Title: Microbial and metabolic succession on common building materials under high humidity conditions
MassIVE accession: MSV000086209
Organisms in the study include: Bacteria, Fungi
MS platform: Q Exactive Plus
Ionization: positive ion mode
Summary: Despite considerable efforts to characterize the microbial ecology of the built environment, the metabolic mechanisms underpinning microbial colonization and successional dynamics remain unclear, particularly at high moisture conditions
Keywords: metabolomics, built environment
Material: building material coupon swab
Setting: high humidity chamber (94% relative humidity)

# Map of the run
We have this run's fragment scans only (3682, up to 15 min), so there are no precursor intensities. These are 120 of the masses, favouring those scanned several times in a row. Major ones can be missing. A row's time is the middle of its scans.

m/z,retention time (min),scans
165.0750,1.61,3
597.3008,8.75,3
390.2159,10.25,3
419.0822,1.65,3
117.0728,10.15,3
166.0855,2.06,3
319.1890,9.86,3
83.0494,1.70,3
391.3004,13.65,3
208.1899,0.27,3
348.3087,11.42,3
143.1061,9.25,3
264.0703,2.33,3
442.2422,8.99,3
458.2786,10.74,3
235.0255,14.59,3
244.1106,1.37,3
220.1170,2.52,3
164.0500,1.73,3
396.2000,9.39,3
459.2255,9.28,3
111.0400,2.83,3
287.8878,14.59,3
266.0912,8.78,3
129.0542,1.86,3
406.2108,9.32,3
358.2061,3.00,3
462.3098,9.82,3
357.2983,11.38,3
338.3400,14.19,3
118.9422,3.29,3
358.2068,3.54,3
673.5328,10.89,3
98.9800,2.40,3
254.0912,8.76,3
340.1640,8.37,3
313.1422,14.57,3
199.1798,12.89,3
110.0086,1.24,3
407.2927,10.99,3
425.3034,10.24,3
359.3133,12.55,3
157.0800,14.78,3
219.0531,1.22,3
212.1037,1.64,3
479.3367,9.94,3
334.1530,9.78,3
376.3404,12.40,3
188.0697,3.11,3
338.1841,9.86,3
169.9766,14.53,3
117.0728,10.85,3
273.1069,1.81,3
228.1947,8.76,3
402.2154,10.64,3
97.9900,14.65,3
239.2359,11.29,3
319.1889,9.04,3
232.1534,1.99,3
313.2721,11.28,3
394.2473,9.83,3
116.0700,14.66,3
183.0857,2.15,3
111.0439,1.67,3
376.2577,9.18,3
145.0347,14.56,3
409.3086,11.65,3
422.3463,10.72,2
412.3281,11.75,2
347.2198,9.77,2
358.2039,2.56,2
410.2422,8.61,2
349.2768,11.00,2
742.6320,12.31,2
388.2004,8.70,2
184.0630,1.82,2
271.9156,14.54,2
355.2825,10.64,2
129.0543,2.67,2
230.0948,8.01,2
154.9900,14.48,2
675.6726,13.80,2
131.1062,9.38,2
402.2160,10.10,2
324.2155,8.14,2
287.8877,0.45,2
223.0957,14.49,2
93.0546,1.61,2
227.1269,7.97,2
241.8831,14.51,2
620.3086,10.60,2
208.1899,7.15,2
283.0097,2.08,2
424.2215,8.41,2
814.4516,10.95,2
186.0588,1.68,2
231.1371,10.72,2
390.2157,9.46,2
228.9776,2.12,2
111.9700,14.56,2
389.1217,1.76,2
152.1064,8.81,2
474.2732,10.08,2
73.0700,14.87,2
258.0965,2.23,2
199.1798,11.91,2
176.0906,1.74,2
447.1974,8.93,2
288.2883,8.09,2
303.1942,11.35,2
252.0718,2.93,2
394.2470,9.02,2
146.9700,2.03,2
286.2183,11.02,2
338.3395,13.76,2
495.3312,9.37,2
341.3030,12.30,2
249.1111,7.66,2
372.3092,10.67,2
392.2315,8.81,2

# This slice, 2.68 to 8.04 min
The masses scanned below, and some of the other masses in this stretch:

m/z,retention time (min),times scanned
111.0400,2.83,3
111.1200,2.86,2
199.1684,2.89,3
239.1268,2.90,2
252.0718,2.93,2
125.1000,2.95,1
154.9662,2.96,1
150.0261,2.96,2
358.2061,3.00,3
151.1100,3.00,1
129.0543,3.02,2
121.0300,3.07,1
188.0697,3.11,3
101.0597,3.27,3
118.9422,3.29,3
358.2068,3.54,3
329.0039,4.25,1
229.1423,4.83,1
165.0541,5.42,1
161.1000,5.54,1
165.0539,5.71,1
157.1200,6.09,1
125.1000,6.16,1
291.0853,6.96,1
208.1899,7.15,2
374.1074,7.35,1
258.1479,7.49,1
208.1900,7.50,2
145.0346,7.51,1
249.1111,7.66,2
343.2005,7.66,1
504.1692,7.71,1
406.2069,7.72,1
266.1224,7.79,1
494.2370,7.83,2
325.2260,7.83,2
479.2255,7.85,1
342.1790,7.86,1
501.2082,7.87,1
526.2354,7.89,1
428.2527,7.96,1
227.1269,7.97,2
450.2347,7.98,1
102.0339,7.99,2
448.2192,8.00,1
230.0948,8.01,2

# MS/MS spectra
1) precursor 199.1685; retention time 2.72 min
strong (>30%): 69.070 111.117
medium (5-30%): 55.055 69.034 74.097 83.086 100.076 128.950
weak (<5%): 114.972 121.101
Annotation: Ion C12H23O2+, likely [M+H]+ of C12H22O2; structure open. Estimated probability 0.90.
Peak assignments: 111.117: C8H15+ (C4H8O2 lost) | 83.086: C6H11+ | 69.070: C5H9+ | 69.034: C4H5O+ | 55.055: C4H7+

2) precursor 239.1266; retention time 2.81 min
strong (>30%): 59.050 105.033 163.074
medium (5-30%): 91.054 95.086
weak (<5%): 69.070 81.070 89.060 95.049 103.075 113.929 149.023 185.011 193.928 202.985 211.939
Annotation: Ion C13H19O4+, likely [M+H]+ of C13H18O4; structure open. Estimated probability 0.98.
Possible structures for C13H18O4 [M+H]+ (probability): 2-[2-(2-methoxyethoxy)ethoxy]-1-phenylethanone, COCCOCCOCC(=O)c1ccccc1: 0.14 | 1-(2-hydroxypropoxy)propan-2-yl benzoate, CC(O)COCC(C)OC(=O)c1ccccc1: 0.09 | other: 0.77
Peak assignments: 163.074: C10H11O2+ (C3H8O2 lost) | 105.033: C7H5O+ | 95.086: C7H11+ | 91.054: C7H7+ | 89.060: C4H9O2+ | 81.070: C6H9+ | 69.070: C5H9+ | 59.050: C3H7O+

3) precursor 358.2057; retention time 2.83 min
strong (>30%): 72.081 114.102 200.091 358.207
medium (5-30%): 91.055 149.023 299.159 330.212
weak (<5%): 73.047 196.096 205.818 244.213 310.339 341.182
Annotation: [M+H]+ of C15H27N5O5. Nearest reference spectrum 3-[[(2S)-1-(4-carbamimidamidobutylamino)-4-methyl-1-oxopentan-2-yl]carbamoyl]oxirane-2-carboxylic acid, CC(C)CC(NC(=O)C1OC1C(=O)O)C(=O)NCCCCN=C(N)N; the fit is partial, so an isomer is as likely.
Peak assignments: 358.207: precursor | 341.182: C15H25N4O5+ (NH3 lost) | 244.213: C11H26N5O+ | 200.091: C9H14NO4+ | 114.102: C5H12N3+ | 72.081: C4H10N+

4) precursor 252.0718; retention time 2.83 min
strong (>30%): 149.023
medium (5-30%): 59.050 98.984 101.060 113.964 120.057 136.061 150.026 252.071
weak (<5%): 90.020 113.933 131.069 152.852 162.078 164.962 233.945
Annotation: Level 4: C9H9N5O4 | [M+H]+.
Peak assignments: 252.071: precursor | 162.078: C7H8N5+ (C2H2O4 lost) | 59.050: C3H7O+

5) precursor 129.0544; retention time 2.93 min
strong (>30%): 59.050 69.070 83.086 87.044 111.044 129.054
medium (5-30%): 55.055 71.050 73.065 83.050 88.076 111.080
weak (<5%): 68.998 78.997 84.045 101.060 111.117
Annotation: Ion C6H9O3+, likely [M+H]+ of C6H8O3; structure open. Estimated probability 0.94.
Peak assignments: 129.054: precursor | 111.044: C6H7O2+ (H2O lost) | 87.044: C4H7O2+ (C2H2O lost) | 83.050: C5H7O+ (CH2O2 lost) | 73.065: C4H9O+ (C2O2 lost) | 71.050: C4H7O+ (C2H2O2 lost) | 59.050: C3H7O+ (C3H2O2 lost) | 55.055: C4H7+ (C2H2O3 lost)

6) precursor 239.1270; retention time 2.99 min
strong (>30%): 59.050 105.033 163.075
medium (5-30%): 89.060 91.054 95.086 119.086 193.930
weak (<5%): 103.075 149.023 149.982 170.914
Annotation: Ion C13H19O4+, likely [M+H]+ of C13H18O4; structure open. Estimated probability 0.99.
Possible structures for C13H18O4 [M+H]+ (probability): 2-[2-(2-methoxyethoxy)ethoxy]-1-phenylethanone, COCCOCCOCC(=O)c1ccccc1: 0.14 | 1-(2-hydroxypropoxy)propan-2-yl benzoate, CC(O)COCC(C)OC(=O)c1ccccc1: 0.09 | other: 0.77
Peak assignments: 163.075: C10H11O2+ (C3H8O2 lost) | 119.086: C9H11+ | 105.033: C7H5O+ | 95.086: C7H11+ | 91.054: C7H7+ | 89.060: C4H9O2+ | 59.050: C3H7O+

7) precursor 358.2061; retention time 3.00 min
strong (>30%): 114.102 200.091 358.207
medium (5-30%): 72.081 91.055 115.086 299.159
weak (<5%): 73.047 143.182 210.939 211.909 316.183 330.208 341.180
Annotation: C15H27N5O5, [M+H]+: 3-[[(2S)-1-(4-carbamimidamidobutylamino)-4-methyl-1-oxopentan-2-yl]carbamoyl]oxirane-2-carboxylic acid or an isomer (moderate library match). CC(C)CC(NC(=O)C1OC1C(=O)O)C(=O)NCCCCN=C(N)N.
Peak assignments: 358.207: precursor | 200.091: C7H12N4O3+• | 115.086: C5H11N2O+ | 114.102: C5H12N3+ | 72.081: C4H10N+

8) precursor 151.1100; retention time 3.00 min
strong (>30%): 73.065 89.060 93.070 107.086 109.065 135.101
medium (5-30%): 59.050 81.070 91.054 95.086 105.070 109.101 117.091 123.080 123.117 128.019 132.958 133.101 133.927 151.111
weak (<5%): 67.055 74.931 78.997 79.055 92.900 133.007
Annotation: Composition C10H15O+; not identified further. Estimated probability 0.92.
Peak assignments: 151.111: precursor | 133.101: C10H13+ (H2O lost) | 123.117: C9H15+ (CO lost) | 123.080: C8H11O+ (C2H4 lost) | 109.101: C8H13+ (C2H2O lost) | 109.065: C7H9O+ (C3H6 lost) | 107.086: C8H11+ (C2H4O lost) | 105.070: C8H9+ (C2H6O lost) | 95.086: C7H11+ (C3H4O lost) | 93.070: C7H9+ (C3H6O lost) | 91.054: C7H7+ (C3H8O lost) | 81.070: C6H9+ (C4H6O lost) | 73.065: C4H9O+ (C6H6 lost) | 67.055: C5H7+ (C5H8O lost) | 59.050: C3H7O+ (C7H8 lost)

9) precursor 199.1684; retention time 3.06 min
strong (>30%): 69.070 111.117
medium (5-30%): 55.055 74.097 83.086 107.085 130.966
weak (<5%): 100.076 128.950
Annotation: Ion C12H23O2+, likely [M+H]+ of C12H22O2; structure open. Estimated probability 0.90.
Peak assignments: 111.117: C8H15+ (C4H8O2 lost) | 107.085: C8H11+ | 83.086: C6H11+ | 69.070: C5H9+ | 55.055: C4H7+

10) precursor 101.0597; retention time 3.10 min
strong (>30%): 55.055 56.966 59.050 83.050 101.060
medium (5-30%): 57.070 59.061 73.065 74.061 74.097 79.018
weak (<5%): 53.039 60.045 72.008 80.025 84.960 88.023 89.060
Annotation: Ion C5H9O2+, likely [M+H]+ of C5H8O2; structure open. Estimated probability 0.99.
Possible structures for C5H8O2 [M+H]+ (probability): Acetylacetone, CC(=O)CC(C)=O: 0.35 | 4-Oxopentanal, CC(=O)CCC=O: 0.10 | Glutaraldehyde, O=CCCCC=O: 0.09 | other: 0.46
Peak assignments: 101.060: precursor | 83.050: C5H7O+ (H2O lost) | 73.065: C4H9O+ (CO lost) | 59.050: C3H7O+ (C2H2O lost) | 57.070: C4H9+ (CO2 lost) | 55.055: C4H7+ (CH2O2 lost) | 53.039: C4H5+ (CH4O2 lost)

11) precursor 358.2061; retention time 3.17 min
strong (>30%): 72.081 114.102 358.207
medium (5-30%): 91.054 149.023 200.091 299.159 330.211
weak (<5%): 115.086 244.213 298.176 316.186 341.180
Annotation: 3-[[(2S)-1-(4-carbamimidamidobutylamino)-4-methyl-1-oxopentan-2-yl]carbamoyl]oxirane-2-carboxylic acid, C15H27N5O5, [M+H]+, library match (level 2). SMILES CC(C)CC(NC(=O)C1OC1C(=O)O)C(=O)NCCCCN=C(N)N No standard was run, so an isomer is possible.
Peak assignments: 358.207: precursor | 316.186: C14H26N3O5+ (CH2N2 lost) | 299.159: C14H23N2O5+ (CH5N3 lost) | 298.176: C14H24N3O4+ (CH4N2O lost) | 244.213: C11H26N5O+ | 200.091: C9H14NO4+ | 115.086: C5H11N2O+ | 114.102: C5H12N3+ | 72.081: C4H10N+

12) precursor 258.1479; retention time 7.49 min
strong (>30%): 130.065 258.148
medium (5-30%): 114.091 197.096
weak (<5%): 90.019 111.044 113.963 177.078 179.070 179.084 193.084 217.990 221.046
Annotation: Composition C16H20NO2+; not identified further. Estimated probability 0.99.
Possible structures for C16H19NO2 [M+H]+ (probability): C=CCCCOC(=O)CCc1c[nH]c2ccccc12 (in silico): 0.11 | other: 0.89
Peak assignments: 258.148: precursor | 197.096: C14H13O+ (C2H7NO lost) | 130.065: C9H8N+ | 114.091: C6H12NO+

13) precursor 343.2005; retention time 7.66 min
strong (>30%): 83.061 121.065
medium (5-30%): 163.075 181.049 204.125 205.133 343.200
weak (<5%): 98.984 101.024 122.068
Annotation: Ion C20H27N2O3+, likely [M+H]+ of C20H26N2O3; structure open. Estimated probability 0.86.
Peak assignments: 343.200: precursor | 205.133: C12H17N2O+ | 204.125: C12H16N2O+• | 163.075: C10H11O2+ | 121.065: C8H9O+ | 83.061: C4H7N2+

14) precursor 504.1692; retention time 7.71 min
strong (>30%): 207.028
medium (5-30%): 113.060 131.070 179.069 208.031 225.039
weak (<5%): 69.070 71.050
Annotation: Fragments with one fitting formula: 131.070 C6H11O3+, 113.060 C6H9O2+. Formula: undetermined. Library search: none.

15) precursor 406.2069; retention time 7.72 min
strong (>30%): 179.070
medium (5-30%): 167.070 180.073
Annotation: Formula: undetermined. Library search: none.

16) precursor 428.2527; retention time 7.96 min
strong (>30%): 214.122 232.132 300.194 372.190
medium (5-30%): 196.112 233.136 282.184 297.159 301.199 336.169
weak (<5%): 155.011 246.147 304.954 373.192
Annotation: Ion C24H34N3O4+, likely [M+H]+ of C24H33N3O4; structure open. Estimated probability 0.98.
Possible structures for C24H33N3O4 [M+H]+ (probability): C=CC(C)(C)c1[nH]c2c(CC(O)C(C)(C)O)cccc2c1CC1NC(=O)C(C)NC1=O: 0.08 | Rubrumazine C, C=CC(C)(C)c1[nH]c2ccc(CC(O)C(C)(C)O)cc2c1CC1NC(=O)C(C)NC1=O: 0.05 | other: 0.87
Peak assignments: 297.159: C18H21N2O2+ | 282.184: C19H24NO+ | 232.132: C14H18NO2+ | 214.122: C14H16NO+ | 196.112: C14H14N+

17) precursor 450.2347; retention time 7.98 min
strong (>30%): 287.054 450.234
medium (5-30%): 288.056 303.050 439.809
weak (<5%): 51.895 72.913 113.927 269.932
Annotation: Comes out with scan 16, and the two masses fit one molecule, C24H33N3O4, as [M+H]+ there and [M+Na]+ here. So this ion is probably C24H33N3NaO4+.

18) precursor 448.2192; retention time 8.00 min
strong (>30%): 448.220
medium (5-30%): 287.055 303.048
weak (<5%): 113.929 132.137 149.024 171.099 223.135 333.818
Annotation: Ion C24H31N3NaO4+, likely [M+Na]+ of C24H31N3O4; structure open. Another ion of the same compound would help confirm this. Estimated probability 0.91.
Peak assignments: 448.220: precursor | 223.135: C16H17N+• | 171.099: C7H16NaO3+ | 149.024: C8H5O3+ | 132.137: C7H18NO+

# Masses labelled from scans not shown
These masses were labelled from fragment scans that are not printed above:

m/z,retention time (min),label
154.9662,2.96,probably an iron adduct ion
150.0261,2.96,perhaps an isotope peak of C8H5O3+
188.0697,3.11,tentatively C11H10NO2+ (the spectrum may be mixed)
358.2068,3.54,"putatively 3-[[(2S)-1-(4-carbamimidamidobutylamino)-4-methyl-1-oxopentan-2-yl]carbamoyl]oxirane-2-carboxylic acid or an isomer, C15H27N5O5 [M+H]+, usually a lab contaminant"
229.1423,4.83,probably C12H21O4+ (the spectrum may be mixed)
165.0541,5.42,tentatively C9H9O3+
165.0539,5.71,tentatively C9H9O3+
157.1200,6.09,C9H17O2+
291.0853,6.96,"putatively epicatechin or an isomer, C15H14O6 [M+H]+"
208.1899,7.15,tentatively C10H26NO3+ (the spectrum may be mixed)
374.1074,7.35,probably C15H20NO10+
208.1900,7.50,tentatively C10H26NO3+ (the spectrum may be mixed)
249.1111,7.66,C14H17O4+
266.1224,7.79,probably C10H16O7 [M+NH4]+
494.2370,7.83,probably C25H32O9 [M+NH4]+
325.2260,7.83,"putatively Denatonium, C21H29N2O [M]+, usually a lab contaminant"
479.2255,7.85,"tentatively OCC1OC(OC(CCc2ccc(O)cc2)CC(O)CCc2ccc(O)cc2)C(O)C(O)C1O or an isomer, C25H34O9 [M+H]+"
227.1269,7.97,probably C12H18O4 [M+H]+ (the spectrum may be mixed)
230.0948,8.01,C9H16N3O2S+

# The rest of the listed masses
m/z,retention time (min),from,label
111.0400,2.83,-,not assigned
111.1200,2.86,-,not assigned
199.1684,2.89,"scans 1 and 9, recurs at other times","probably C12H22O2 [M+H]+ (perhaps background, or a peak's tail)"
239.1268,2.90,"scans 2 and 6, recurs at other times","probably C13H18O4 [M+H]+ (perhaps background, or a peak's tail)"
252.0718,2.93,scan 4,probably C9H9N5O4 [M+H]+
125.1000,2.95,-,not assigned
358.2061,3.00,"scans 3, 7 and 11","putatively 3-[[(2S)-1-(4-carbamimidamidobutylamino)-4-methyl-1-oxopentan-2-yl]carbamoyl]oxirane-2-carboxylic acid or an isomer, C15H27N5O5 [M+H]+, usually a lab contaminant"
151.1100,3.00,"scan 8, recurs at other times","C10H15O+ (perhaps background, or a peak's tail)"
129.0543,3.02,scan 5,probably C6H8O3 [M+H]+
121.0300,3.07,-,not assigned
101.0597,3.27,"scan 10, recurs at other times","probably C5H8O2 [M+H]+ (perhaps background, or a peak's tail)"
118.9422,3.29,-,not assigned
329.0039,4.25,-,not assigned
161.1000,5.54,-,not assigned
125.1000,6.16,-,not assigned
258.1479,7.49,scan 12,C16H20NO2+
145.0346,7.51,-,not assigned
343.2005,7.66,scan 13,probably C20H26N2O3 [M+H]+
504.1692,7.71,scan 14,not assigned
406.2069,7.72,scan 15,not assigned
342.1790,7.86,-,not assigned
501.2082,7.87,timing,probably [M+Na]+ of the molecule that gives 479.2255 (C25H34O9)
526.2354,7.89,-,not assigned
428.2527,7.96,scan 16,probably C24H33N3O4 [M+H]+
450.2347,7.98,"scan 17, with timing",probably [M+Na]+ of the molecule that gives 428.2527 (C24H33N3O4)
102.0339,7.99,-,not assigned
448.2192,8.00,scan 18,probably C24H31N3O4 [M+Na]+

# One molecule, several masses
- At 7.85 min, 2 masses probably come from one molecule, tentatively OCC1OC(OC(CCc2ccc(O)cc2)CC(O)CCc2ccc(O)cc2)C(O)C(O)C1O or an isomer (C25H34O9): 479.2255 [M+H]+ and 501.2082 [M+Na]+.
- At 7.96 min, 2 masses probably come from one molecule, C24H33N3O4: 428.2527 [M+H]+ and 450.2347 [M+Na]+.